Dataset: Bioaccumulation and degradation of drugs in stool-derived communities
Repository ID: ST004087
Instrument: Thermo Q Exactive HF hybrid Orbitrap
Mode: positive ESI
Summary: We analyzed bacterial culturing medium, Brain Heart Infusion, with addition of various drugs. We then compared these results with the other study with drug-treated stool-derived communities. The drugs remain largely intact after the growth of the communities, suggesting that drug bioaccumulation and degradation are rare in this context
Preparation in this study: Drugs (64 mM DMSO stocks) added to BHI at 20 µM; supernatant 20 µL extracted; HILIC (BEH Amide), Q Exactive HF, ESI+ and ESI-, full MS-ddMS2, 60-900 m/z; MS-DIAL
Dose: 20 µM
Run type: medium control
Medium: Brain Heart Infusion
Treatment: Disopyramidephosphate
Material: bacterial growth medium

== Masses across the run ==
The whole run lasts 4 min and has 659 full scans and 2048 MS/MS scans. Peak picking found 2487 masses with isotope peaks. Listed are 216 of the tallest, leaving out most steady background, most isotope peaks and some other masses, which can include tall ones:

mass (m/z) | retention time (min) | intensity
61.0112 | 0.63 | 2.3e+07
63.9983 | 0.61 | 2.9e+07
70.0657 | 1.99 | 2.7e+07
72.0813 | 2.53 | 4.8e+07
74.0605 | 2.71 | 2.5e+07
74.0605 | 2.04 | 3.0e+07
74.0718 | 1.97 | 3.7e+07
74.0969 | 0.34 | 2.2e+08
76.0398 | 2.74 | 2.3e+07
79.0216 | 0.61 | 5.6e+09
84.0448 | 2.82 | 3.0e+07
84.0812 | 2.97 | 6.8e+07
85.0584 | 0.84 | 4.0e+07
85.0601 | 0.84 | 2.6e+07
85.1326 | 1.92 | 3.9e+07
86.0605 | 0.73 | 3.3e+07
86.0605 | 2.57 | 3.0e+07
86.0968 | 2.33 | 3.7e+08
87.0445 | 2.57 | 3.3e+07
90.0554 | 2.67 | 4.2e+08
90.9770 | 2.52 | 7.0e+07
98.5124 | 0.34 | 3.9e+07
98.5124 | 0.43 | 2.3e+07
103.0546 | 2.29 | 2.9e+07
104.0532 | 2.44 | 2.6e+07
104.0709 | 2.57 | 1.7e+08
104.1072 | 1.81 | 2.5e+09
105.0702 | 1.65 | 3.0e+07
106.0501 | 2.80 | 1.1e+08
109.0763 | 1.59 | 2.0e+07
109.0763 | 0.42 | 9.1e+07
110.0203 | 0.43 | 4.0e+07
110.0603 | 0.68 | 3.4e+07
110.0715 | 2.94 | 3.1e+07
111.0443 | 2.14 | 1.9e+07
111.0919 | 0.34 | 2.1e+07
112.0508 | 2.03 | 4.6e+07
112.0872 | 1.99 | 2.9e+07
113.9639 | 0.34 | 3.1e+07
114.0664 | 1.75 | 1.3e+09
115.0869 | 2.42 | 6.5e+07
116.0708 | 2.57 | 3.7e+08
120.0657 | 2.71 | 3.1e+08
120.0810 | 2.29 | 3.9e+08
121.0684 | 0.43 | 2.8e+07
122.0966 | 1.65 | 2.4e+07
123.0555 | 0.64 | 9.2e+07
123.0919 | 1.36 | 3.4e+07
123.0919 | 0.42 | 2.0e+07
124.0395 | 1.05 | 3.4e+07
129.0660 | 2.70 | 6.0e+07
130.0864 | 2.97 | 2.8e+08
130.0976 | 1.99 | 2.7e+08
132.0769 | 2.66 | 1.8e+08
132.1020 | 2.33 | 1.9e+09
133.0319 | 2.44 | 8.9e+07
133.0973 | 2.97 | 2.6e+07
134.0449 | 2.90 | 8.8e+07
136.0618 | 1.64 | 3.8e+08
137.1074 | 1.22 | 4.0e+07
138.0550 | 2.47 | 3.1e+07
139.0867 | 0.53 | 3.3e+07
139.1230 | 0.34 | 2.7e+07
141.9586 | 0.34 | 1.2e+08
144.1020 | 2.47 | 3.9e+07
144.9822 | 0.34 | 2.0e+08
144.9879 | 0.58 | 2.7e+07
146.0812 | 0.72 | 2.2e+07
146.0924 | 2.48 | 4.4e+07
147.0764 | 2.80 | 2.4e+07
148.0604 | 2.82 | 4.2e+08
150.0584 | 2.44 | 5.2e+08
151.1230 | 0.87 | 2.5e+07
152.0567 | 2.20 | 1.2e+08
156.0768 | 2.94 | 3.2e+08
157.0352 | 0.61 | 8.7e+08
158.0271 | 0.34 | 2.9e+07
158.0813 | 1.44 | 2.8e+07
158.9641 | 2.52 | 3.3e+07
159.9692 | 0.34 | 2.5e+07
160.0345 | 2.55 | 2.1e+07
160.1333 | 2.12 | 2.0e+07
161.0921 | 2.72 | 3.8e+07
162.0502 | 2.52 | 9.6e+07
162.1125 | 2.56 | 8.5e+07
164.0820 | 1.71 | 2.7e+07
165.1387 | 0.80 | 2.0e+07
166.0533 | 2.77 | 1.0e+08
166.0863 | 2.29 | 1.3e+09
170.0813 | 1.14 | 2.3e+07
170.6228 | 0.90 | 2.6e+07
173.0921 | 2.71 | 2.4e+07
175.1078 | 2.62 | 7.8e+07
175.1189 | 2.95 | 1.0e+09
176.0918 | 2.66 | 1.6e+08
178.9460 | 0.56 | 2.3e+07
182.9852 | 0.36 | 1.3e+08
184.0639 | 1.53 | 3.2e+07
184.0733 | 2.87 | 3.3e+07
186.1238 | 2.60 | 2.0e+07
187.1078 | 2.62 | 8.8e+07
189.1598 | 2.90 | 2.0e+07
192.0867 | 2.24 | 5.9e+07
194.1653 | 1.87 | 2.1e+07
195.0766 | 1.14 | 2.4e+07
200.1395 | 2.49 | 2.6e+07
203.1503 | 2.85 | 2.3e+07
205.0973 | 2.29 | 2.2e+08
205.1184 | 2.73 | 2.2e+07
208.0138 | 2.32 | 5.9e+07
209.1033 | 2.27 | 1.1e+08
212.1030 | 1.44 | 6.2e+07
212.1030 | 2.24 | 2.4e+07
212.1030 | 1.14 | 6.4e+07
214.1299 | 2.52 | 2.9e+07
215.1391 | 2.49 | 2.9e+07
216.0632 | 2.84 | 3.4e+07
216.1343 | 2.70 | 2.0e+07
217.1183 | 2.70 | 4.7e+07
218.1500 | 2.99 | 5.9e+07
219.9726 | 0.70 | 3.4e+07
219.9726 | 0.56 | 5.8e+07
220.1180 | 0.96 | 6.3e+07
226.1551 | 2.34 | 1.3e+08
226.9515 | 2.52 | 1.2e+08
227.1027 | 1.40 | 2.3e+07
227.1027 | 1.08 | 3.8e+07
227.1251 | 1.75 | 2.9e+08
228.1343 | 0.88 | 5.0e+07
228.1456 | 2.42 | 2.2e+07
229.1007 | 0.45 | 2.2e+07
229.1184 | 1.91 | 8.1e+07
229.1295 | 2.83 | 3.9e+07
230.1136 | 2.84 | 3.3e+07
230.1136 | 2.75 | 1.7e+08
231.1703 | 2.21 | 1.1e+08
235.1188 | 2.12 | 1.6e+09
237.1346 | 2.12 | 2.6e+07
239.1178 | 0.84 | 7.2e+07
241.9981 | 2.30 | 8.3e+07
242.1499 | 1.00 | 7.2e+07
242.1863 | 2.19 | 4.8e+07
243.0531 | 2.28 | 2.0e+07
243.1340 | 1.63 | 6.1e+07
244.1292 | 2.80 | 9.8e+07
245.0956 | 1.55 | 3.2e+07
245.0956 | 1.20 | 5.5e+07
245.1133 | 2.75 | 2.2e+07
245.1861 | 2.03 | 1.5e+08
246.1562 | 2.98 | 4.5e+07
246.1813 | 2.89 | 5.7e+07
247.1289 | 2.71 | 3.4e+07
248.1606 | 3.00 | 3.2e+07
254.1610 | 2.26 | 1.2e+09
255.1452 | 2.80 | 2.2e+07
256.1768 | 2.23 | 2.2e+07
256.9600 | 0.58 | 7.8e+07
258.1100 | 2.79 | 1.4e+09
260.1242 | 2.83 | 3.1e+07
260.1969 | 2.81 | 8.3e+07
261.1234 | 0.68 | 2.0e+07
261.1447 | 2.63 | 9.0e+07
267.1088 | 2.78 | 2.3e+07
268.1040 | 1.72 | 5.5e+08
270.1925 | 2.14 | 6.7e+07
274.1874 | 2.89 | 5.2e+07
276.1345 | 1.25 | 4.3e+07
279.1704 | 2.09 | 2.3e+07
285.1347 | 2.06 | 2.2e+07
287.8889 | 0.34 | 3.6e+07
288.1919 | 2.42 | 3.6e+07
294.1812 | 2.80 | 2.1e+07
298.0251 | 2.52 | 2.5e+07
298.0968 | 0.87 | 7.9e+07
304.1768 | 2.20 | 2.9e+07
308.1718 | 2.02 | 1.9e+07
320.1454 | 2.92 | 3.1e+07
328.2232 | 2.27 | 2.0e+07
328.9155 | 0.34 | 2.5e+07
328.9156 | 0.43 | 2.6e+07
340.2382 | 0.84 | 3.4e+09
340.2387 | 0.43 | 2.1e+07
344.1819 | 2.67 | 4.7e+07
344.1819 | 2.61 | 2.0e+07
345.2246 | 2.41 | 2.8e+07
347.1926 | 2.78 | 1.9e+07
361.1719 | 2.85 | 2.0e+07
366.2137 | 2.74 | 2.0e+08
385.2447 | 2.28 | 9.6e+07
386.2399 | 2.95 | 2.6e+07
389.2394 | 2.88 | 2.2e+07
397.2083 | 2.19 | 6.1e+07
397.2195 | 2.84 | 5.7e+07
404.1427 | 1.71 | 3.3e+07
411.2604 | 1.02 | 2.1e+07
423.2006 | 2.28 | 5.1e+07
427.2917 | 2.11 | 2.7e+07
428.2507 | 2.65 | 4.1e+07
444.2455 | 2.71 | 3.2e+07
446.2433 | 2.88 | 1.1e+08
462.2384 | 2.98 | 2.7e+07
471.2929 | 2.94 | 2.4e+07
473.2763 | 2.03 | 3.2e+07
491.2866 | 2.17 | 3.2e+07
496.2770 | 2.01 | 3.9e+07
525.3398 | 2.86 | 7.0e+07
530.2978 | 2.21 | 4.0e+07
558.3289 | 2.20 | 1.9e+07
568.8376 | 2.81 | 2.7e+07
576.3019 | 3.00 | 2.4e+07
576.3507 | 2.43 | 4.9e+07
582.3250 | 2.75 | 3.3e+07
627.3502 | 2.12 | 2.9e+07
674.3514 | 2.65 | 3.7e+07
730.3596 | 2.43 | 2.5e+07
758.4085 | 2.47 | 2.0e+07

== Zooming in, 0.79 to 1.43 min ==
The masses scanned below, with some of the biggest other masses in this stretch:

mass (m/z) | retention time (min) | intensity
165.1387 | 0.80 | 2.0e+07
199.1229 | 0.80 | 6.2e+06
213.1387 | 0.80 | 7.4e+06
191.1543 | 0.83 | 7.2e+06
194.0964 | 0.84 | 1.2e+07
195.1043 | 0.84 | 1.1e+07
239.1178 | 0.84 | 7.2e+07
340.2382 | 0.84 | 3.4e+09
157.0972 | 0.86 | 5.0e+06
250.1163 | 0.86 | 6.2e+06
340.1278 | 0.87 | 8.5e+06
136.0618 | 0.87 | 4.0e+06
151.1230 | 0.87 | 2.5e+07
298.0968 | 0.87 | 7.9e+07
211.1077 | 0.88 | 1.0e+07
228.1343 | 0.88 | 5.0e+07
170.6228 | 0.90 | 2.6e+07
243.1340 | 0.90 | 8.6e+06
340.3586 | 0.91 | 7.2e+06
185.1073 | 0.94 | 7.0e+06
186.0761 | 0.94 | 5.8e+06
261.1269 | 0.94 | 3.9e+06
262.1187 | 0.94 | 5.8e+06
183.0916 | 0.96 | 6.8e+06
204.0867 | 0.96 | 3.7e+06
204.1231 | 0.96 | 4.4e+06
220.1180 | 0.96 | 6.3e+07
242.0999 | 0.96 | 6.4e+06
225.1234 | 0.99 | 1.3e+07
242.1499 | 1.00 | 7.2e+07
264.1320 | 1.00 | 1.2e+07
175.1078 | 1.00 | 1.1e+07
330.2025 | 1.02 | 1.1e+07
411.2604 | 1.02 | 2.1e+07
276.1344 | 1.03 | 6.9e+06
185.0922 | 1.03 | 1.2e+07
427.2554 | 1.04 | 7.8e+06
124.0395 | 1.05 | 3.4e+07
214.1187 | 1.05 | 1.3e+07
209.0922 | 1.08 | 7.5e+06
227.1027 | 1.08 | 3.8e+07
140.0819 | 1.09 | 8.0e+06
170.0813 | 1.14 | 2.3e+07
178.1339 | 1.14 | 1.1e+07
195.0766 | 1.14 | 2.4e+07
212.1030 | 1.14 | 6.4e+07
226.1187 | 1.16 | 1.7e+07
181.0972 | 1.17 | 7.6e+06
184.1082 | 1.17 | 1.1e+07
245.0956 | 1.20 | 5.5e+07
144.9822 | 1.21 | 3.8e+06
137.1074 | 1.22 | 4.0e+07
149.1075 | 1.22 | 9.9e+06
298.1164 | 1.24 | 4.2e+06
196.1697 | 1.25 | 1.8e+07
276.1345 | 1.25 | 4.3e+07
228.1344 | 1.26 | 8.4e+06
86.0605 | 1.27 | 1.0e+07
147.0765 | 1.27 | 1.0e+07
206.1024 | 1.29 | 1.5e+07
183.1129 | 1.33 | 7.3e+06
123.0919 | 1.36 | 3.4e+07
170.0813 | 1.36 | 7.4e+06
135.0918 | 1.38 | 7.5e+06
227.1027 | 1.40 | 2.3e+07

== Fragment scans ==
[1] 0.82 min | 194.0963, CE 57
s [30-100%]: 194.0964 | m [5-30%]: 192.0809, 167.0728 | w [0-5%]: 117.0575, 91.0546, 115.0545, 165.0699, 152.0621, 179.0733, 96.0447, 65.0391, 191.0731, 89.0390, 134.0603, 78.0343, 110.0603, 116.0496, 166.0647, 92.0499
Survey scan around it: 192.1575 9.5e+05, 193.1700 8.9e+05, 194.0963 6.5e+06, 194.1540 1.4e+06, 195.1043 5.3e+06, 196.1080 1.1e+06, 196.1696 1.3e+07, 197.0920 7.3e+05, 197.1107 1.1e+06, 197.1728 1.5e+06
Ion formula C14H12N+; adduct and structure open.
Peak formulas, by exact mass:
65.0391: C5H5+
78.0343: C5H4N+
89.0390: C7H5+
91.0546: C7H7+
92.0499: C6H6N+
115.0545: C9H7+ loss of C5H5N
116.0496: C8H6N+ loss of C6H6
117.0575: C8H7N+•
152.0621: C12H8+•
165.0699: C13H9+ loss of CH3N
166.0647: C12H8N+ loss of C2H4
167.0728: C12H9N+•
179.0733: C13H9N+•
194.0964: C14H12N+ (precursor)

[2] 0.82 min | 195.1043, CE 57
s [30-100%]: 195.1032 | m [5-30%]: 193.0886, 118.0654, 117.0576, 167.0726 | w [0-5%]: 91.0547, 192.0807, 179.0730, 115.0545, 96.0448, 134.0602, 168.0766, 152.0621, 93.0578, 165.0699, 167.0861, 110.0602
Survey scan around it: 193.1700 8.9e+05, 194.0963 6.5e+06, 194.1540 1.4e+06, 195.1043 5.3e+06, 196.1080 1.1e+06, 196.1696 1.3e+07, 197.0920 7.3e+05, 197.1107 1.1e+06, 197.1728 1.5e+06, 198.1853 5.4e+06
Precursor loses C2H4 to 167.0726, C6H6 to 117.0576.

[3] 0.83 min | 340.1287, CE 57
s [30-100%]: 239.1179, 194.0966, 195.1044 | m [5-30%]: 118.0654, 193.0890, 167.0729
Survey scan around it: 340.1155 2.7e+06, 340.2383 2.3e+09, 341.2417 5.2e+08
Fragments with one fitting formula: 118.0654 C8H8N+. Candidate ion formulas, none certain: C16H20F2N3OS+ 0.27; C18H18N3O4+ 0.10. The spectrum may be mixed.

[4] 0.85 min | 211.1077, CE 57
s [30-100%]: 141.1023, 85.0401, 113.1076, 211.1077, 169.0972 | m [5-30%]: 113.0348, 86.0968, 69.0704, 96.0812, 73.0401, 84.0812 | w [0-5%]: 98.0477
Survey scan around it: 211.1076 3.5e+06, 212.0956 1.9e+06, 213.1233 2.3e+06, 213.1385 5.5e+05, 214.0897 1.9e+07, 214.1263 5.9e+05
Ion formula C10H15N2O3+; adduct and structure open. Likely class: Carboxylic acids and derivatives.
Peak formulas, by exact mass:
69.0704: C5H9+
73.0401: C2H5N2O+
84.0812: C5H10N+
85.0401: C3H5N2O+
86.0968: C5H12N+
96.0812: C6H10N+
113.0348: C4H5N2O2+ loss of C6H10O
113.1076: C6H13N2+ loss of C4H2O3
141.1023: C7H13N2O+ loss of C3H2O2
169.0972: C8H13N2O2+ loss of C2H2O
211.1077: C10H15N2O3+ (precursor)

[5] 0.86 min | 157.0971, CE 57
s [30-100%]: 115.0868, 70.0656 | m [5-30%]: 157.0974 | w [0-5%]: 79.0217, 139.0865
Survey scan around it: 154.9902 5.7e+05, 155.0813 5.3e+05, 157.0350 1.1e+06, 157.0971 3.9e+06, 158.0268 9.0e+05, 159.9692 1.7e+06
Ion C7H13N2O2+, likely [M+H]+ of C7H12N2O2; structure open.
Possible structures for C7H12N2O2 [M+H]+ (probability):
CC(=O)NC1CCCNC1=O: 0.33
other: 0.67
Peak formulas, by exact mass:
70.0656: C4H8N+ loss of C3H5NO2
115.0868: C5H11N2O+ loss of C2H2O
139.0865: C7H11N2O+ loss of H2O
157.0974: C7H13N2O2+ (precursor)

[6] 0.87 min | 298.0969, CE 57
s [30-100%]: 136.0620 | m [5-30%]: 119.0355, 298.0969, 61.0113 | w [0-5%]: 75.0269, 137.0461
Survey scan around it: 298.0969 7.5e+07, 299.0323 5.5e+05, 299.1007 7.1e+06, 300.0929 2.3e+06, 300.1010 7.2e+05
Neutral formula C11H15N5O3S ([M+H]+); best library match 5'-methylthioadenosine, SMILES CSCC1OC(n2cnc3c(N)ncnc32)C(O)C1O.
Peak formulas, by exact mass:
61.0113: C2H5S+
75.0269: C3H7S+
119.0355: C5H3N4+
136.0620: C5H6N5+ protonated adenine
137.0461: C5H5N4O+
298.0969: C11H16N5O3S+ (precursor)

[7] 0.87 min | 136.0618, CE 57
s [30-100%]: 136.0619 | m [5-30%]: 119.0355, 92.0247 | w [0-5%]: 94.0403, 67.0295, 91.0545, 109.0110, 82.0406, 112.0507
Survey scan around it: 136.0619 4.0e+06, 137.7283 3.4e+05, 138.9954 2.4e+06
Comes out with scan 6, whose fragments include this mass, so it may be a piece broken off in the ion source. From this scan alone: Ion formula C5H6N5+; adduct and structure open. Likely class: Imidazopyrimidines.
Peak formulas, by exact mass:
67.0295: C3H3N2+ loss of C2H3N3
82.0406: C3H4N3+ loss of C2H2N2
92.0247: C4H2N3+ loss of CH4N2
94.0403: C4H4N3+ loss of CH2N2
119.0355: C5H3N4+ loss of NH3
136.0619: C5H6N5+ (precursor)

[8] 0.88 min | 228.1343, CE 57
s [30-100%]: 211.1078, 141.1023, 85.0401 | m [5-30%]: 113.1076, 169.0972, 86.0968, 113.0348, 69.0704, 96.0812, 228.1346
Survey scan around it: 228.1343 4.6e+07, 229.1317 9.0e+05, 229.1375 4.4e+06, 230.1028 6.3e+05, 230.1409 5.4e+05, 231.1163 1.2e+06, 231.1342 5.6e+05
Ion C10H18N3O3+, likely [M+H]+ of C10H17N3O3; structure open. Likely class: Carboxylic acids and derivatives.
Possible structures for C10H17N3O3 [M+H]+ (probability):
Cordycedipeptide A, CCC(C)C1NC(=O)C(CC(N)=O)NC1=O: 0.39
CC(C)CC1NC(=O)C(CC(N)=O)NC1=O: 0.20
other: 0.41
Peak formulas, by exact mass:
69.0704: C5H9+
85.0401: C3H5N2O+
86.0968: C5H12N+
96.0812: C6H10N+
113.0348: C4H5N2O2+
113.1076: C6H13N2+
141.1023: C7H13N2O+ loss of C3H5NO2
169.0972: C8H13N2O2+ loss of C2H5NO
211.1078: C10H15N2O3+ loss of NH3
228.1346: C10H18N3O3+ (precursor)

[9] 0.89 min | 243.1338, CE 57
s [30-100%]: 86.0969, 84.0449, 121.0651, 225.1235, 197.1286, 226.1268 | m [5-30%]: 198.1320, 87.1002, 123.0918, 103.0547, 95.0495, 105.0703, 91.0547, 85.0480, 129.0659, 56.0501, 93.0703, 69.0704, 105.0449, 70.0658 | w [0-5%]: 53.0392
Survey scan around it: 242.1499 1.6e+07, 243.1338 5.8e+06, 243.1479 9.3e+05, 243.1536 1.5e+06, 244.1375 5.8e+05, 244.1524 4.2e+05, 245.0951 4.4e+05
Ion C11H19N2O4+, likely [M+H]+ of C11H18N2O4; structure open. Likely class: Carboxylic acids and derivatives.
Possible structures for C11H18N2O4 [M+H]+ (probability):
CC(C)CC1NC(=O)C(CCC(=O)O)NC1=O: 0.48
3-(5-butan-2-yl-3,6-dioxopiperazin-2-yl)propanoic acid, CCC(C)C1NC(=O)C(CCC(=O)O)NC1=O: 0.04
other: 0.48
Peak formulas, by exact mass:
53.0392: C4H5+
56.0501: C3H6N+
69.0704: C5H9+
70.0658: C4H8N+
84.0449: C4H6NO+
86.0969: C5H12N+
91.0547: C7H7+
93.0703: C7H9+
95.0495: C6H7O+
103.0547: C8H7+
105.0449: C6H5N2+
105.0703: C8H9+
121.0651: C8H9O+
123.0918: C7H11N2+
129.0659: C5H9N2O2+
197.1286: C10H17N2O2+ loss of CH2O2
225.1235: C11H17N2O3+ loss of H2O

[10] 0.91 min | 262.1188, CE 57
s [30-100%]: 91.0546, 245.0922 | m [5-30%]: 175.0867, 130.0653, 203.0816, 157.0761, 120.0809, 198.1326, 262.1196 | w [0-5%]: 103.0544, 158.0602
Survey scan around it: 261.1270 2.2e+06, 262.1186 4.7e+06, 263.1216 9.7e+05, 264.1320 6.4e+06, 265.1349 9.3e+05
Ion C13H16N3O3+, likely [M+H]+ of C13H15N3O3; structure open.
Possible structures for C13H15N3O3 [M+H]+ (probability):
2-[(2S,5S)-5-benzyl-3,6-dioxopiperazin-2-yl]acetamide, NC(=O)CC1NC(=O)C(Cc2ccccc2)NC1=O (in silico): 0.21
other: 0.79
Peak formulas, by exact mass:
91.0546: C7H7+
103.0544: C8H7+
120.0809: C8H10N+
130.0653: C9H8N+
157.0761: C10H9N2+
158.0602: C10H8NO+
175.0867: C10H11N2O+ loss of C3H5NO2
203.0816: C11H11N2O2+ loss of C2H5NO
245.0922: C13H13N2O3+ loss of NH3
262.1196: C13H16N3O3+ (precursor)

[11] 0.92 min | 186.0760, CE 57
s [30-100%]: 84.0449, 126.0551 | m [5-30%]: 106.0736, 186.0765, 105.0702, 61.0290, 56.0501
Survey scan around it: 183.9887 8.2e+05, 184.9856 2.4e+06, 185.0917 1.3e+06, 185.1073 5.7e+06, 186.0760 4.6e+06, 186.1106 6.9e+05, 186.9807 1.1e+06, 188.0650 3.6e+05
Ion formula C8H12NO4+; adduct and structure open.
Peak formulas, by exact mass:
56.0501: C3H6N+
61.0290: C2H5O2+
84.0449: C4H6NO+
126.0551: C6H8NO2+ loss of C2H4O2
186.0765: C8H12NO4+ (precursor)

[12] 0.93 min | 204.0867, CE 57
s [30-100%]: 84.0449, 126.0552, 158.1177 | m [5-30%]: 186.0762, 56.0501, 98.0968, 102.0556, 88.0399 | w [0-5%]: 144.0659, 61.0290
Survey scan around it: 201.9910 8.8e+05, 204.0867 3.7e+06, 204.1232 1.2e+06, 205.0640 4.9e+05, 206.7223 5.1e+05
Ion formula C8H14NO5+; adduct and structure open.
Possible structures (probability):
N-acetylglucosamine, CC(=O)NC1C(O)OC(CO)C(O)C1O as [M+H-H2O]+: 0.21
CC1=NC2C(O1)OC(CO)C(O)C2O as [M+H]+: 0.07
CC(=O)NC1C2OCC(O2)C(O)C1O as [M+H]+: 0.06
2-Acetamidoglucal, CC(=O)NC1=COC(CO)C(O)C1O as [M+H]+: 0.03
other: 0.63
Peak formulas, by exact mass:
56.0501: C3H6N+
61.0290: C2H5O2+
84.0449: C4H6NO+
88.0399: C3H6NO2+
98.0968: C6H12N+
102.0556: C4H8NO2+
126.0552: C6H8NO2+ loss of C2H6O3
144.0659: C6H10NO3+ loss of C2H4O2
186.0762: C8H12NO4+ loss of H2O

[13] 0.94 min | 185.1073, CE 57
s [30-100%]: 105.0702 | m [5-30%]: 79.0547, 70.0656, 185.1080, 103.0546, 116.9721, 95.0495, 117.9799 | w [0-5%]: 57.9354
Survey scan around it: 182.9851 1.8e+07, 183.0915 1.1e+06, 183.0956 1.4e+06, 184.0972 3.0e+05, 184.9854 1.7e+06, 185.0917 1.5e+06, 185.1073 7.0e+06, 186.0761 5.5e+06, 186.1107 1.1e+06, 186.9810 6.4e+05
Ion C12H13N2+, likely [M]+ of C12H13N2; structure open.
Possible structures for C12H13N2 [M]+ (probability):
1-[(3-methylphenyl)methyl]pyrazin-1-ium, Cc1cccc(C[n+]2ccncc2)c1: 0.43
1-[(4-methylphenyl)methyl]pyrazin-1-ium, Cc1ccc(C[n+]2ccncc2)cc1: 0.14
1-[(2-methylphenyl)methyl]pyrazin-1-ium, Cc1ccccc1C[n+]1ccncc1: 0.07
1-(2-phenylethyl)pyrazin-1-ium, c1ccc(CC[n+]2ccncc2)cc1: 0.04
other: 0.32
Peak formulas, by exact mass:
70.0656: C4H8N+
79.0547: C6H7+
103.0546: C8H7+ loss of C4H6N2
105.0702: C8H9+ loss of C4H4N2
185.1080: C12H13N2+ (precursor)

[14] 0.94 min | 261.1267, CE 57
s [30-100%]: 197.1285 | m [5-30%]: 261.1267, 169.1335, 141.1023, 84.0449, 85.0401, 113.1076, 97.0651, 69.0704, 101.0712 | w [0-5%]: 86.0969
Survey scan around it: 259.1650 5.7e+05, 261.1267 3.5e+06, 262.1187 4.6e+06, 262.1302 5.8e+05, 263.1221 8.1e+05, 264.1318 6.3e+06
Ion C11H21N2O3S+, likely [M+H]+ of C11H20N2O3S; structure open. Likely class: Carboxylic acids and derivatives.
Peak formulas, by exact mass:
69.0704: C5H9+
84.0449: C4H6NO+
85.0401: C3H5N2O+
86.0969: C5H12N+
97.0651: C6H9O+
101.0712: C4H9N2O+
113.1076: C6H13N2+
141.1023: C7H13N2O+
169.1335: C9H17N2O+ loss of C2H4O2S
197.1285: C10H17N2O2+ loss of CH4OS
261.1267: C11H21N2O3S+ (precursor)

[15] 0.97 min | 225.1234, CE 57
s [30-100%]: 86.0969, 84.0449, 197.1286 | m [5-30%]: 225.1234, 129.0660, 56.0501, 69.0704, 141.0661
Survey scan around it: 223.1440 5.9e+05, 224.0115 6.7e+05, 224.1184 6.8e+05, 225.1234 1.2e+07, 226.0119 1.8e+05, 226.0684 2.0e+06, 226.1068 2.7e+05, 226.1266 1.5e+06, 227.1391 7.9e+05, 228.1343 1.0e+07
Ion formula C11H17N2O3+; adduct and structure open. Likely class: Carboxylic acids and derivatives.
Peak formulas, by exact mass:
56.0501: C3H6N+
69.0704: C5H9+
84.0449: C4H6NO+
86.0969: C5H12N+
129.0660: C5H9N2O2+ loss of C6H8O
141.0661: C6H9N2O2+ loss of C5H8O
197.1286: C10H17N2O2+ loss of CO
225.1234: C11H17N2O3+ (precursor)

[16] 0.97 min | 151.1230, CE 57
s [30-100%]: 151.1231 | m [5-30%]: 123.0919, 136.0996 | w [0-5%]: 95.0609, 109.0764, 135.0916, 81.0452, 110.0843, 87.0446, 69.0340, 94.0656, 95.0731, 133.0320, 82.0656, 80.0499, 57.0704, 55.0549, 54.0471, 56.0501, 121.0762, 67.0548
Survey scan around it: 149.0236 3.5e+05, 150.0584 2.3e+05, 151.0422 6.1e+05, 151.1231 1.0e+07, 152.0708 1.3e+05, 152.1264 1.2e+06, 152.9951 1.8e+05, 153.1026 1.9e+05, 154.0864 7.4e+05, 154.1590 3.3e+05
Ion formula C9H15N2+; adduct and structure open.
Possible structures for C9H14N2 [M+H]+ (probability):
2,5-diethyl-3-methylpyrazine, CCc1cnc(CC)c(C)n1: 0.18
Diethylmethyl pyrazine, CCc1ncc(C)nc1CC: 0.10
3,5-diethyl-2-methylpyrazine, CCc1cnc(C)c(CC)n1: 0.07
2-ethyl-3,5,6-trimethylpyrazine, CCc1nc(C)c(C)nc1C: 0.04
other: 0.61
Peak formulas, by exact mass:
55.0549: C4H7+ loss of C5H8N2
56.0501: C3H6N+ loss of C6H9N
57.0704: C4H9+ loss of C5H6N2
67.0548: C5H7+ loss of C4H8N2
80.0499: C5H6N+ loss of C4H9N
81.0452: C4H5N2+ loss of C5H10
82.0656: C5H8N+ loss of C4H7N
94.0656: C6H8N+ loss of C3H7N
95.0609: C5H7N2+ loss of C4H8
109.0764: C6H9N2+ loss of C3H6
121.0762: C7H9N2+ loss of C2H6
123.0919: C7H11N2+ loss of C2H4
135.0916: C8H11N2+ loss of CH4
136.0996: C8H12N2+•
151.1231: C9H15N2+ (precursor)

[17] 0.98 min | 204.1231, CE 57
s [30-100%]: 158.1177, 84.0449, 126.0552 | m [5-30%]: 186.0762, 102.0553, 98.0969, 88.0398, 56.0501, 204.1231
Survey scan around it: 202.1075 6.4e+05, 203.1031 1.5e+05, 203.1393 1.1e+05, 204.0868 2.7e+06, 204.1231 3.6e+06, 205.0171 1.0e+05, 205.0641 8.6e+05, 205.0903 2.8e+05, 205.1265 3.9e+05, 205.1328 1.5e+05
Ion formula C9H18NO4+; adduct and structure open. Likely class: Carboxylic acids and derivatives.
Peak formulas, by exact mass:
56.0501: C3H6N+
84.0449: C4H6NO+
88.0398: C3H6NO2+
98.0969: C6H12N+
102.0553: C4H8NO2+
126.0552: C6H8NO2+
158.1177: C8H16NO2+ loss of CH2O2
204.1231: C9H18NO4+ (precursor)

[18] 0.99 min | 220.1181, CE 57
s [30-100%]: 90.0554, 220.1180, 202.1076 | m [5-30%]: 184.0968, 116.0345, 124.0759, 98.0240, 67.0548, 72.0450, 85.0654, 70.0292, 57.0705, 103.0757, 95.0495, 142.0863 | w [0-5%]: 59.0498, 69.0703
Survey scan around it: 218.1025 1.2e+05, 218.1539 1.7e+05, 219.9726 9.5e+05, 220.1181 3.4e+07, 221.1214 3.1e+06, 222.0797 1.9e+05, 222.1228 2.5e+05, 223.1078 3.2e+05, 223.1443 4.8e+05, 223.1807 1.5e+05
[M+H]+, C9H17NO5, CC(C)(CO)C(O)C(=O)NCCC(=O)O, pantothenic acid [level 2] Regioisomers cannot be ruled out by MS2. Class: Organooxygen compounds.
Peak formulas, by exact mass:
57.0705: C4H9+
59.0498: C3H7O+
67.0548: C5H7+
69.0703: C5H9+
70.0292: C3H4NO+
72.0450: C3H6NO+
85.0654: C5H9O+
90.0554: C3H8NO2+
95.0495: C6H7O+
98.0240: C4H4NO2+
103.0757: C5H11O2+ (*C(O)C(C)(C)CO)
116.0345: C4H6NO3+ (*C(=O)NCCC(=O)O)
124.0759: C7H10NO+
142.0863: C7H12NO2+ loss of C2H6O3
184.0968: C9H14NO3+ loss of 2 H2O
202.1076: C9H16NO4+ loss of H2O
220.1180: C9H18NO5+ (precursor)

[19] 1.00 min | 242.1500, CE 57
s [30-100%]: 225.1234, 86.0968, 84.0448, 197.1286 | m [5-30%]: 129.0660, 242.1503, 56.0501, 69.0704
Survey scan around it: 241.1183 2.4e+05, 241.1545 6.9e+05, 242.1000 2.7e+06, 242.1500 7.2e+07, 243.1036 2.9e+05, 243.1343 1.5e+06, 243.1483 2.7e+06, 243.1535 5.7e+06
[M+H]+ of C11H19N3O3; a weak lead is CC(C)CC1NC(=O)C(CCC(N)=O)NC1=O or something close to it. Likely class: Carboxylic acids and derivatives.
Peak formulas, by exact mass:
56.0501: C3H6N+
69.0704: C5H9+
84.0448: C4H6NO+
86.0968: C5H12N+
129.0660: C5H9N2O2+
197.1286: C10H17N2O2+ loss of CH3NO
225.1234: C11H17N2O3+ loss of NH3
242.1503: C11H20N3O3+ (precursor)

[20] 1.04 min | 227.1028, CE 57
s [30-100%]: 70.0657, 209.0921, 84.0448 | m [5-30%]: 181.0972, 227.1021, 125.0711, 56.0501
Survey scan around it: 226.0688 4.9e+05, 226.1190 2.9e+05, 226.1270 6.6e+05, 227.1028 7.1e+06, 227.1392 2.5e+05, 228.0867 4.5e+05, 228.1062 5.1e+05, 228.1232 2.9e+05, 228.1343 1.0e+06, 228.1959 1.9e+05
[M+H]+ of C10H14N2O4; a weak lead is Cyclo(Pro-Glu), O=C(O)CCC1NC(=O)C2CCCN2C1=O or something close to it. Likely class: Carboxylic acids and derivatives.
Peak formulas, by exact mass:
56.0501: C3H6N+
70.0657: C4H8N+
84.0448: C4H6NO+
125.0711: C6H9N2O+
181.0972: C9H13N2O2+ loss of CH2O2
209.0921: C10H13N2O3+ loss of H2O
227.1021: C10H15N2O4+ (precursor)

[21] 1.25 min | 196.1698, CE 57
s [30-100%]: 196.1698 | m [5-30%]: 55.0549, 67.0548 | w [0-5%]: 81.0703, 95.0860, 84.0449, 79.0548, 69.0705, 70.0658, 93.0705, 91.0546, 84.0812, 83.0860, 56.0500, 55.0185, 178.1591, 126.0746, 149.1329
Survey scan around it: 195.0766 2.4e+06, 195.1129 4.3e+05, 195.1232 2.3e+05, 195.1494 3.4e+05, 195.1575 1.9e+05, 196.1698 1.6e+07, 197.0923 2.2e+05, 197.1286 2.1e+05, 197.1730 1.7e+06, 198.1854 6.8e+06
Ion C12H22NO+, likely [M+H]+ of C12H21NO; structure open.
Possible structures for C12H21NO [M+H]+ (probability):
5-[(E)-oct-1-enyl]pyrrolidin-2-one, CCCCCCC=CC1CCC(=O)N1: 0.17
other: 0.83
Peak formulas, by exact mass:
55.0185: C3H3O+
55.0549: C4H7+
56.0500: C3H6N+
67.0548: C5H7+
69.0705: C5H9+
70.0658: C4H8N+
79.0548: C6H7+
81.0703: C6H9+
83.0860: C6H11+
84.0449: C4H6NO+
84.0812: C5H10N+
91.0546: C7H7+
93.0705: C7H9+
95.0860: C7H11+
149.1329: C11H17+ loss of CH5NO
178.1591: C12H20N+ loss of H2O
196.1698: C12H22NO+ (precursor)

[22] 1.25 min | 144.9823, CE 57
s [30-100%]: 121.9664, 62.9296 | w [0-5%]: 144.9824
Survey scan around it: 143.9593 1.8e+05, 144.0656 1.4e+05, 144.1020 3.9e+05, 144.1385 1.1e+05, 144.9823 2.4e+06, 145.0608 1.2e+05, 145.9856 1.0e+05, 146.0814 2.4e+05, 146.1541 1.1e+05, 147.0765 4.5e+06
Likely inorganic or metal-containing ion.

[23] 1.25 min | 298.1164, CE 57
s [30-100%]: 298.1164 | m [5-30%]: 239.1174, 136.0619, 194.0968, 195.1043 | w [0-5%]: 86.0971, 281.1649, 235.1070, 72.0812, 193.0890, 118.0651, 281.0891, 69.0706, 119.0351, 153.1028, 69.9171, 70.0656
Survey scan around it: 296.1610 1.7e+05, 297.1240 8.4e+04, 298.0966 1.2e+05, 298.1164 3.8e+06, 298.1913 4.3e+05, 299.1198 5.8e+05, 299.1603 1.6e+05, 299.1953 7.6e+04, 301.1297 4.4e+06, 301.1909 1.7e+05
Ion formula C14H17N3NaO3+; adduct and structure open. This ion alone may not settle the call.

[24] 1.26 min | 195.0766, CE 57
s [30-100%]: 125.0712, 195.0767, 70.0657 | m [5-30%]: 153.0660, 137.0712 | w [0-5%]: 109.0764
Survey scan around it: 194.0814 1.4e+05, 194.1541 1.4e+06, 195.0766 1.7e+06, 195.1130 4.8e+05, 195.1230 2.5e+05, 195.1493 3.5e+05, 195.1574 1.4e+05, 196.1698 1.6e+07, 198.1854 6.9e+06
[M+H-H2O]+ of C9H12N2O4; a weak lead is O=C(O)CC1NC(=O)C2CCCN2C1=O or something close to it.
Peak formulas, by exact mass:
70.0657: C4H8N+
109.0764: C6H9N2+ loss of C3H2O3
125.0712: C6H9N2O+ loss of C3H2O2
137.0712: C7H9N2O+ loss of C2H2O2
153.0660: C7H9N2O2+ loss of C2H2O
195.0767: C9H11N2O3+ (precursor)

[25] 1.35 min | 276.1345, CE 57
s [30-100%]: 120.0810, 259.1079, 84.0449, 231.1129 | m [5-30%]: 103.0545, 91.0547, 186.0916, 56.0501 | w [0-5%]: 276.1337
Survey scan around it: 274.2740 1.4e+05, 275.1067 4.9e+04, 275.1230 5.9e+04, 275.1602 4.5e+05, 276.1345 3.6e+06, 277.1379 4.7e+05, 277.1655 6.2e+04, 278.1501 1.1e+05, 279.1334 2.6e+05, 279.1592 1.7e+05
Ion formula C14H18N3O3+; adduct and structure open. Likely class: Carboxylic acids and derivatives.
Peak formulas, by exact mass:
56.0501: C3H6N+
84.0449: C4H6NO+
91.0547: C7H7+
103.0545: C8H7+
120.0810: C8H10N+
186.0916: C12H12NO+ loss of C2H6N2O2
231.1129: C13H15N2O2+ loss of CH3NO
259.1079: C14H15N2O3+ loss of NH3
276.1337: C14H18N3O3+ (precursor)

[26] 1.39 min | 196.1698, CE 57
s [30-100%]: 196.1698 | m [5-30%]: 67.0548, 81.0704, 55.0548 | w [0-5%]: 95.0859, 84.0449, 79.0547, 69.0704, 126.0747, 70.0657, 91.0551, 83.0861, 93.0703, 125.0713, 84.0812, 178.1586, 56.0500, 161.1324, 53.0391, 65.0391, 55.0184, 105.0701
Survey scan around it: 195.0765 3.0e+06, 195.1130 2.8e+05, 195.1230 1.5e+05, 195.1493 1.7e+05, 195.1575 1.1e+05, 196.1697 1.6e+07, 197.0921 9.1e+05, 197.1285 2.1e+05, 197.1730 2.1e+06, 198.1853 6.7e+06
Ion C12H22NO+, likely [M+H]+ of C12H21NO; structure open.
Possible structures for C12H21NO [M+H]+ (probability):
5-[(E)-oct-1-enyl]pyrrolidin-2-one, CCCCCCC=CC1CCC(=O)N1: 0.16
other: 0.84
Peak formulas, by exact mass:
53.0391: C4H5+
55.0184: C3H3O+
55.0548: C4H7+
56.0500: C3H6N+
65.0391: C5H5+
67.0548: C5H7+
69.0704: C5H9+
70.0657: C4H8N+
79.0547: C6H7+
81.0704: C6H9+
83.0861: C6H11+
84.0449: C4H6NO+
84.0812: C5H10N+
91.0551: C7H7+
93.0703: C7H9+
95.0859: C7H11+
105.0701: C8H9+
161.1324: C12H17+ loss of H2O + NH3
178.1586: C12H20N+ loss of H2O
196.1698: C12H22NO+ (precursor)

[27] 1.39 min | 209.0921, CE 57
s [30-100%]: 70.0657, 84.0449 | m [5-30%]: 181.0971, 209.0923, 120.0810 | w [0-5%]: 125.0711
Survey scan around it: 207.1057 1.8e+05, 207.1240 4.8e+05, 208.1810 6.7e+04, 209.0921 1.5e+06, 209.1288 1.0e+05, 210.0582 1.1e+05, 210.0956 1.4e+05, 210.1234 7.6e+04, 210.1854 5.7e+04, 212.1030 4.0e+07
This mass peaks at the same time as that of scan 20, and the two masses fit one molecule, C10H14N2O4, as [M+H]+ there and [M+H-H2O]+ here. The ion is then C10H13N2O3+.
Peak formulas, by exact mass:
70.0657: C4H8N+
84.0449: C4H6NO+
120.0810: C8H10N+ loss of C2H3NO3
125.0711: C6H9N2O+ loss of C4H4O2
181.0971: C9H13N2O2+ loss of CO
209.0923: C10H13N2O3+ (precursor)

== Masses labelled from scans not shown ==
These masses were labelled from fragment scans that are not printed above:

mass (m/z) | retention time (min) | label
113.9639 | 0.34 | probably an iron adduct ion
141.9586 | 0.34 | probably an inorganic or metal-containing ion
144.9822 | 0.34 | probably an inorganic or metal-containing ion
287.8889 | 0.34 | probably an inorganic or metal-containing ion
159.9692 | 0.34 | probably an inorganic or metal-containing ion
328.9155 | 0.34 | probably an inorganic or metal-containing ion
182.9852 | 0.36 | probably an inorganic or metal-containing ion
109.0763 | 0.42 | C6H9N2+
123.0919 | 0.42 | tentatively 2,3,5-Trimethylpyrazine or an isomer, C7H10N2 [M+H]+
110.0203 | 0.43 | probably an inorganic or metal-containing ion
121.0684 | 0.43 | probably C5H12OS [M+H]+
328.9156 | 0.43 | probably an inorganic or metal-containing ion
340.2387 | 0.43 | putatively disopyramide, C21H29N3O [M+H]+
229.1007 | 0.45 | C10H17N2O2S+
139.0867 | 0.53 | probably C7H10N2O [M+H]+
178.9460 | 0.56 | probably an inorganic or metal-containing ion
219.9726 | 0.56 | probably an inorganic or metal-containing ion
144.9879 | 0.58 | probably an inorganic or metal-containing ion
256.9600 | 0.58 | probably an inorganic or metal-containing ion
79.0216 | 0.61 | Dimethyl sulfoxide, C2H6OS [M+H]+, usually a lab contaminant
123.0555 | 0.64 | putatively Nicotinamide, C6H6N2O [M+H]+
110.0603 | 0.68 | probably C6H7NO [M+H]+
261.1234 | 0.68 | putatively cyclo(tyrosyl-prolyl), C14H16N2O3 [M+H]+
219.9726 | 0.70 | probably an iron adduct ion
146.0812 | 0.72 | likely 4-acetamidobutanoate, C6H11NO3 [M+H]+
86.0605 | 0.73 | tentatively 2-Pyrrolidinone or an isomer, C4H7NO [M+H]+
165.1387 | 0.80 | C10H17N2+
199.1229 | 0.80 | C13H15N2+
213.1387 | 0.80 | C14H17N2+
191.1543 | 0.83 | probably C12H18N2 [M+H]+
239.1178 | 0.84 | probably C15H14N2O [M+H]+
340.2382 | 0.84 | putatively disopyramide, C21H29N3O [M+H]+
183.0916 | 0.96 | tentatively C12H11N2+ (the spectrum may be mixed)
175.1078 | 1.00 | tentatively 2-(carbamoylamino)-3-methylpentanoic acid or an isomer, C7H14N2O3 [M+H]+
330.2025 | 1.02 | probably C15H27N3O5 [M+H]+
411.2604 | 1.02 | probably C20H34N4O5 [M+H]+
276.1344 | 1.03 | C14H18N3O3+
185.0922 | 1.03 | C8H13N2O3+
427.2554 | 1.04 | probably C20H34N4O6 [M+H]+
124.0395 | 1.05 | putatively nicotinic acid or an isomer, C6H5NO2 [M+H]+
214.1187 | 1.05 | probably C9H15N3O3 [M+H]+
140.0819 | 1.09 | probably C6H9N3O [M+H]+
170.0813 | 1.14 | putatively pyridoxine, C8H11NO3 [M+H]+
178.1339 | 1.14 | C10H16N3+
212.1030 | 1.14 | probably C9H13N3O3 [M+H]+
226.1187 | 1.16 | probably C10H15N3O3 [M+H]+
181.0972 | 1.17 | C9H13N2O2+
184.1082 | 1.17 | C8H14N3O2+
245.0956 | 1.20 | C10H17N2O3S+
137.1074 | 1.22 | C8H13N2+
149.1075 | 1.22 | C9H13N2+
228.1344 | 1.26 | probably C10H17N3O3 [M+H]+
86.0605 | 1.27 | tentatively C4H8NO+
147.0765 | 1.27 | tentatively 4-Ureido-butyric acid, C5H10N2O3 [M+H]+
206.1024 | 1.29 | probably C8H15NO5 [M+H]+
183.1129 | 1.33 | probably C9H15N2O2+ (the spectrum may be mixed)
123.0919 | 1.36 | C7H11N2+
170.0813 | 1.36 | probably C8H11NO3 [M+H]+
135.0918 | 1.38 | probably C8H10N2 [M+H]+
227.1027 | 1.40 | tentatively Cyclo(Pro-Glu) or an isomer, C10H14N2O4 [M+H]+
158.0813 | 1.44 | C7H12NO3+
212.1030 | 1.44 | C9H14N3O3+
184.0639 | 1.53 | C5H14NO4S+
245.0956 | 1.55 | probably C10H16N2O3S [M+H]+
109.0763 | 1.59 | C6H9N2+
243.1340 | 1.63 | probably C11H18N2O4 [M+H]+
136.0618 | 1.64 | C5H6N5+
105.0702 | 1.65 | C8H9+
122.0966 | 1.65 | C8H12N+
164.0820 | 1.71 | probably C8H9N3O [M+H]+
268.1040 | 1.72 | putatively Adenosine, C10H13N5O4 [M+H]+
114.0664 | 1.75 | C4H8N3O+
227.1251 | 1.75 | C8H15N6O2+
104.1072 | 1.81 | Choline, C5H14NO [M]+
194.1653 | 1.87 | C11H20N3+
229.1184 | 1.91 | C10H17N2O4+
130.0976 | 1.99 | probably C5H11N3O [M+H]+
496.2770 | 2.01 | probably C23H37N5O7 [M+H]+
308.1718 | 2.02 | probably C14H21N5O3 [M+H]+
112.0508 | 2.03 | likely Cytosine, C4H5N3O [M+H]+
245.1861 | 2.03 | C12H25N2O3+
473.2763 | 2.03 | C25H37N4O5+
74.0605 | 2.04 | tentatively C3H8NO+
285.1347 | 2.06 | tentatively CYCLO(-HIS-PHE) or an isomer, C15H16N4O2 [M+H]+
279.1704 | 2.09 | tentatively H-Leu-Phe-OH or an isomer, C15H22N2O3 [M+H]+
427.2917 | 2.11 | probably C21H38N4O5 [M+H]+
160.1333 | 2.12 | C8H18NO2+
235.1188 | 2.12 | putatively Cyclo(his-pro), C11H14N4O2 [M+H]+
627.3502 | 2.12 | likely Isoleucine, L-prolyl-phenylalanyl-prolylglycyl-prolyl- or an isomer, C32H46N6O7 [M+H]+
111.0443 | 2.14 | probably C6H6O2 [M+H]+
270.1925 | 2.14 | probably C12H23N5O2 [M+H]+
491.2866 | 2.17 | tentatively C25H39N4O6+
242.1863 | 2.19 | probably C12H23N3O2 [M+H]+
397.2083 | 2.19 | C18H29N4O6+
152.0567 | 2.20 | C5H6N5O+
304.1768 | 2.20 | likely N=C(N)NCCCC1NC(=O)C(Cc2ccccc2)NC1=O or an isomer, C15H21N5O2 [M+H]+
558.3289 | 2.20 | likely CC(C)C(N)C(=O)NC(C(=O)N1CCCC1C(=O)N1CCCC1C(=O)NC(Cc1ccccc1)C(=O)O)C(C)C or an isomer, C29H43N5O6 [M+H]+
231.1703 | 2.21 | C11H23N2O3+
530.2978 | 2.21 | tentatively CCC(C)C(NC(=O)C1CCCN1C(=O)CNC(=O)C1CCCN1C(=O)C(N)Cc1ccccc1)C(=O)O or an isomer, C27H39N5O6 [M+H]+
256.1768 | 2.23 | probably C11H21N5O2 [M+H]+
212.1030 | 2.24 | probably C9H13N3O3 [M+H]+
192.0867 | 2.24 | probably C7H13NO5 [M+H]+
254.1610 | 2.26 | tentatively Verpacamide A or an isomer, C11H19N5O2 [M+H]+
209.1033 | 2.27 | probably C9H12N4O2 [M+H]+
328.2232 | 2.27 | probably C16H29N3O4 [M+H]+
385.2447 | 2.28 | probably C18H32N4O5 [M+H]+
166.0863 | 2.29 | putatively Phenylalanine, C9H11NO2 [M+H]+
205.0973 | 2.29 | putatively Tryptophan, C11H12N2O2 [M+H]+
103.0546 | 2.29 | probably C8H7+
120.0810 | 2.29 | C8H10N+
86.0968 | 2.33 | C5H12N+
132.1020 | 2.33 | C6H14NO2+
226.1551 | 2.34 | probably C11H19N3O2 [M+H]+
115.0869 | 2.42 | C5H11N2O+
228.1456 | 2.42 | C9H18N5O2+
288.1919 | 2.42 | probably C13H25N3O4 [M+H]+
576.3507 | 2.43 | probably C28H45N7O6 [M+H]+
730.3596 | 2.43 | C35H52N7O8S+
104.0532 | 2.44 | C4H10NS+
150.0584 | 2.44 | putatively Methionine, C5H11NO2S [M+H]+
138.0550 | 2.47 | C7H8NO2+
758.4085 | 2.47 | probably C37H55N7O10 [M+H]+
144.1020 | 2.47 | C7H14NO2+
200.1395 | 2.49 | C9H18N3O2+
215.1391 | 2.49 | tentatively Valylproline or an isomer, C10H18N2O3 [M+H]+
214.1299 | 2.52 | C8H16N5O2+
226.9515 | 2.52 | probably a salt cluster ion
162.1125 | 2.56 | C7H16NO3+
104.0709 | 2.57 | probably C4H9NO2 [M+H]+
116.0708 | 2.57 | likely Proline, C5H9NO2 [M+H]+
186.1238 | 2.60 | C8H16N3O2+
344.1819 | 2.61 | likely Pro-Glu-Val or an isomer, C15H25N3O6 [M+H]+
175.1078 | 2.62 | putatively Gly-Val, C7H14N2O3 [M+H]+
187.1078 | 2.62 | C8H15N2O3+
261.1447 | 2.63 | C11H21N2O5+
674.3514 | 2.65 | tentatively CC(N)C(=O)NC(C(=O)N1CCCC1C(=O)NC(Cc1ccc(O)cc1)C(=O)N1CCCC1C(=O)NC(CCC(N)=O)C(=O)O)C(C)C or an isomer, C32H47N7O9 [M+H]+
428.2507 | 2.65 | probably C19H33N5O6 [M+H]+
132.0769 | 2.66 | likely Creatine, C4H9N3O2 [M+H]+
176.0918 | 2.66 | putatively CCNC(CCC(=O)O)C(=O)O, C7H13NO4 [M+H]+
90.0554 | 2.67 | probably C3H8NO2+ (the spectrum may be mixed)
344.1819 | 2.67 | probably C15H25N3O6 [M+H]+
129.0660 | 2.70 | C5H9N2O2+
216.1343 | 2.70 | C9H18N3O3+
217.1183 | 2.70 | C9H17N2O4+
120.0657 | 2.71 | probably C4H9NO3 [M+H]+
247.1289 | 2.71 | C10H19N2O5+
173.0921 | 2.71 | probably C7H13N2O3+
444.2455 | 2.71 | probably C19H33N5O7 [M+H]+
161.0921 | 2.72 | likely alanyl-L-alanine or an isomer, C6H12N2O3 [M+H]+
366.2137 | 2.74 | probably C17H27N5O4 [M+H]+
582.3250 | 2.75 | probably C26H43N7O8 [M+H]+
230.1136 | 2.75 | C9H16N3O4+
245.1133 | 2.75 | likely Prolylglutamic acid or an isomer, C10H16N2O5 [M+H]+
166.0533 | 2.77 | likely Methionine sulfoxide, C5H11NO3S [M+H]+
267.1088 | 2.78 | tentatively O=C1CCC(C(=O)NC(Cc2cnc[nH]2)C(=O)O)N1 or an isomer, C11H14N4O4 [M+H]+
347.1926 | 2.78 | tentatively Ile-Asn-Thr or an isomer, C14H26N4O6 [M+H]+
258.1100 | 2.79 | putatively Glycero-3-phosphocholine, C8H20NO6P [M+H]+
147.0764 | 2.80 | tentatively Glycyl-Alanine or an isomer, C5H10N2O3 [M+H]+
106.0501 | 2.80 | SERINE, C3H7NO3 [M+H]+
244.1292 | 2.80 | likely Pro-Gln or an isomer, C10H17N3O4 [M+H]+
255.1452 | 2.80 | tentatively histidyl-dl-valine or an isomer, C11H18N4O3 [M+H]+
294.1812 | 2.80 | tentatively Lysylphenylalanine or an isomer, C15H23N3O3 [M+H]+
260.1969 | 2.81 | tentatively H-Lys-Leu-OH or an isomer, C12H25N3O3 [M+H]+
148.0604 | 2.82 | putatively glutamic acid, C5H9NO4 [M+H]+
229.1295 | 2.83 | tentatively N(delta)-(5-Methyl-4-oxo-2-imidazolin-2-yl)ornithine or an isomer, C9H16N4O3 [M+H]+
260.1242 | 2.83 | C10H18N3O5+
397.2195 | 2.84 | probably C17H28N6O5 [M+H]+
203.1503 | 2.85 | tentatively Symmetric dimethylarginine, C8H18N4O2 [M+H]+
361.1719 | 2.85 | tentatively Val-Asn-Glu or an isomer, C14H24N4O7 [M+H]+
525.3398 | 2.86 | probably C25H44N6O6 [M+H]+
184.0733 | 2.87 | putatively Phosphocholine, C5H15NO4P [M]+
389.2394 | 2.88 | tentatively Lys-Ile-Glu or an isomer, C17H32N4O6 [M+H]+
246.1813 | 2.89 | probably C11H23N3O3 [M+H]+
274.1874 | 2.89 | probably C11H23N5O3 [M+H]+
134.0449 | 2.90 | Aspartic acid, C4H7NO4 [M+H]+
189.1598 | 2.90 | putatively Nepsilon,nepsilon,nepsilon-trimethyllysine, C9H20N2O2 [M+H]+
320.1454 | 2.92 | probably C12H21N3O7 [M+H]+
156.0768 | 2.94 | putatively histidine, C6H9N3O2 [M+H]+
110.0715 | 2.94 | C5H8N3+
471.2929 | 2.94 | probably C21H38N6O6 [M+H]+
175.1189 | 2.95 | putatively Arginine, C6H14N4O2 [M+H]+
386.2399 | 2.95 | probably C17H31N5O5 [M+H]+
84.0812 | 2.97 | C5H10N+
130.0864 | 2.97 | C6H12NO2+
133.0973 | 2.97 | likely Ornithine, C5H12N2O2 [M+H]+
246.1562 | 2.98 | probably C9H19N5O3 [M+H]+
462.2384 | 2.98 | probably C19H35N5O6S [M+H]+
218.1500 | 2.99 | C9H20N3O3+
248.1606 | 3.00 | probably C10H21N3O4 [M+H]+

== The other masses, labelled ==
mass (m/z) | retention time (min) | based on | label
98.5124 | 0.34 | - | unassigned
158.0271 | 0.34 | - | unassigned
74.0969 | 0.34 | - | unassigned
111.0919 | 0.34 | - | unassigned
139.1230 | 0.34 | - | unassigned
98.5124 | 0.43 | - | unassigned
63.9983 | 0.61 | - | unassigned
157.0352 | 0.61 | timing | probably [2M+H]+ of the molecule that gives 79.0216 (Dimethyl sulfoxide), usually a lab contaminant
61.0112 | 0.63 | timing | probably [M+H-H2O]+ of the molecule that gives 79.0216 (Dimethyl sulfoxide), usually a lab contaminant
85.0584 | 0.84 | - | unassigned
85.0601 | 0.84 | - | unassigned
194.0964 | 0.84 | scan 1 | C14H12N+
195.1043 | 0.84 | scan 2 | unassigned
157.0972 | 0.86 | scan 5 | probably C7H12N2O2 [M+H]+
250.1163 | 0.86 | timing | probably [M+Na]+ of the molecule that gives 228.1343 (C10H17N3O3)
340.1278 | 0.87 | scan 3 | unassigned
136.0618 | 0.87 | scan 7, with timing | C5H6N5+, probably an in-source fragment of the molecule that gives 298.0968 (putatively 5'-methylthioadenosine)
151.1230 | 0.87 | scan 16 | C9H15N2+
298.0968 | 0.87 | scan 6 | putatively 5'-methylthioadenosine, C11H15N5O3S [M+H]+
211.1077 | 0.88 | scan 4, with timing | probably [M+H-NH3]+ of the molecule that gives 228.1343 (C10H17N3O3)
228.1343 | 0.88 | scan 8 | probably C10H17N3O3 [M+H]+
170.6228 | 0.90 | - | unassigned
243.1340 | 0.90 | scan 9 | probably C11H18N2O4 [M+H]+
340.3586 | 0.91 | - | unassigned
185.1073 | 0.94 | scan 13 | probably C12H13N2 [M]+
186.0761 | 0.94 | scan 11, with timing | C8H12NO4+, probably an in-source fragment of the molecule that gives 204.0867 (C8H14NO5+)
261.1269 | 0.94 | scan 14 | probably C11H20N2O3S [M+H]+
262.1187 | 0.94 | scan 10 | probably C13H15N3O3 [M+H]+
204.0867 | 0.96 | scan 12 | C8H14NO5+
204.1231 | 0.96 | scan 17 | C9H18NO4+
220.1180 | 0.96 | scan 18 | putatively pantothenic acid, C9H17NO5 [M+H]+
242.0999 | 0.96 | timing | probably [M+Na]+ of the molecule that gives 220.1180 (putatively pantothenic acid)
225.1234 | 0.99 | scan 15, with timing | probably [M+H-NH3]+ of the molecule that gives 242.1499 (tentatively CC(C)CC1NC(=O)C(CCC(N)=O)NC1=O or an isomer)
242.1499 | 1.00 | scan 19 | tentatively CC(C)CC1NC(=O)C(CCC(N)=O)NC1=O or an isomer, C11H19N3O3 [M+H]+
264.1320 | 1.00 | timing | probably [M+Na]+ of the molecule that gives 242.1499 (tentatively CC(C)CC1NC(=O)C(CCC(N)=O)NC1=O or an isomer)
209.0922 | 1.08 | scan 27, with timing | probably [M+H-H2O]+ of the molecule that gives 227.1027 (tentatively Cyclo(Pro-Glu) or an isomer)
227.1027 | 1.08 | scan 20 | tentatively Cyclo(Pro-Glu) or an isomer, C10H14N2O4 [M+H]+
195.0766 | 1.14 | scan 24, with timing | tentatively O=C(O)CC1NC(=O)C2CCCN2C1=O or an isomer, C9H12N2O4 [M+H-H2O]+, though it may just be [M+H-NH3]+ of the molecule that gives 212.1030 (C9H13N3O3)
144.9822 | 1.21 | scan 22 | probably an inorganic or metal-containing ion
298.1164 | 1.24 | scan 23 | probably C14H17N3NaO3+
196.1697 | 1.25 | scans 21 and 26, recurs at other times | probably C12H21NO [M+H]+ (perhaps background, or a peak's tail)
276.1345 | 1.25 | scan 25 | C14H18N3O3+
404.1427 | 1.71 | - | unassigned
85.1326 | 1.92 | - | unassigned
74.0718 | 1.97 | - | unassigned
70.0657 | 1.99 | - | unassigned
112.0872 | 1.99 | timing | probably [M+H-H2O]+ of the molecule that gives 130.0976 (C5H11N3O)
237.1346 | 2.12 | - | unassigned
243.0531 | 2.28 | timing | probably [M+K]+ of the molecule that gives 205.0973 (putatively Tryptophan)
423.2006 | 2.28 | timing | probably [M+K]+ of the molecule that gives 385.2447 (C18H32N4O5)
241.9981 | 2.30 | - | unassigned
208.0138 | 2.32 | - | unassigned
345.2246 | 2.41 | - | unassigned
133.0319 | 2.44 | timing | probably [M+H-NH3]+ of the molecule that gives 150.0584 (putatively Methionine)
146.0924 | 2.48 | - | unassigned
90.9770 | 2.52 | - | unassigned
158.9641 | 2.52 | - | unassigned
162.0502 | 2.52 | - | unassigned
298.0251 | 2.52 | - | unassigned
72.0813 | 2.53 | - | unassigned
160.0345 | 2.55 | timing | probably [M+2Na-H]+ of the molecule that gives 116.0708 (likely Proline)
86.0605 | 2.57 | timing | probably [M+H-H2O]+ of the molecule that gives 104.0709 (C4H9NO2)
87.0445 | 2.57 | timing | probably [M+H-NH3]+ of the molecule that gives 104.0709 (C4H9NO2)
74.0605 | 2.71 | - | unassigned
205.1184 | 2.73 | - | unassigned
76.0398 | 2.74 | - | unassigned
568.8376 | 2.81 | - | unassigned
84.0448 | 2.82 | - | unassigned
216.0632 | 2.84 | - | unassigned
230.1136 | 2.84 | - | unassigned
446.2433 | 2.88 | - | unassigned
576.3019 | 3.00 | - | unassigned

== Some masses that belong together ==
- At 0.61 min, 3 masses probably come from one molecule, Dimethyl sulfoxide (C2H6OS), usually a lab contaminant: 79.0216 [M+H]+, 61.0112 [M+H-H2O]+ and 157.0352 [2M+H]+.
- At 0.87 min, 2 masses probably come from one molecule, putatively 5'-methylthioadenosine (C11H15N5O3S): 298.0968 [M+H]+ and 136.0618 fragment.
- At 0.88 min, 3 masses probably come from one molecule, C10H17N3O3: 228.1343 [M+H]+, 250.1163 [M+Na]+ and 211.1077 [M+H-NH3]+.
- At 0.96 min, 2 masses probably come from one molecule, putatively pantothenic acid (C9H17NO5): 220.1180 [M+H]+ and 242.0999 [M+Na]+.
- At 1.00 min, 3 masses probably come from one molecule, tentatively CC(C)CC1NC(=O)C(CCC(N)=O)NC1=O or an isomer (C11H19N3O3): 242.1499 [M+H]+, 264.1320 [M+Na]+ and 225.1234 [M+H-NH3]+.
- At 1.08 min, 2 masses probably come from one molecule, tentatively Cyclo(Pro-Glu) or an isomer (C10H14N2O4): 227.1027 [M+H]+ and 209.0922 [M+H-H2O]+.
- At 1.99 min, 2 masses probably come from one molecule, C5H11N3O: 130.0976 [M+H]+ and 112.0872 [M+H-H2O]+.
- At 2.28 min, 2 masses probably come from one molecule, C18H32N4O5: 385.2447 [M+H]+ and 423.2006 [M+K]+.
- At 2.29 min, 2 masses probably come from one molecule, putatively Tryptophan (C11H12N2O2): 205.0973 [M+H]+ and 243.0531 [M+K]+.
- At 2.44 min, 2 masses probably come from one molecule, putatively Methionine (C5H11NO2S): 150.0584 [M+H]+ and 133.0319 [M+H-NH3]+.
- At 2.57 min, 2 masses probably come from one molecule, likely Proline (C5H9NO2): 116.0708 [M+H]+ and 160.0345 [M+2Na-H]+.
- At 2.57 min, 3 masses probably come from one molecule, C4H9NO2: 104.0709 [M+H]+, 86.0605 [M+H-H2O]+ and 87.0445 [M+H-NH3]+.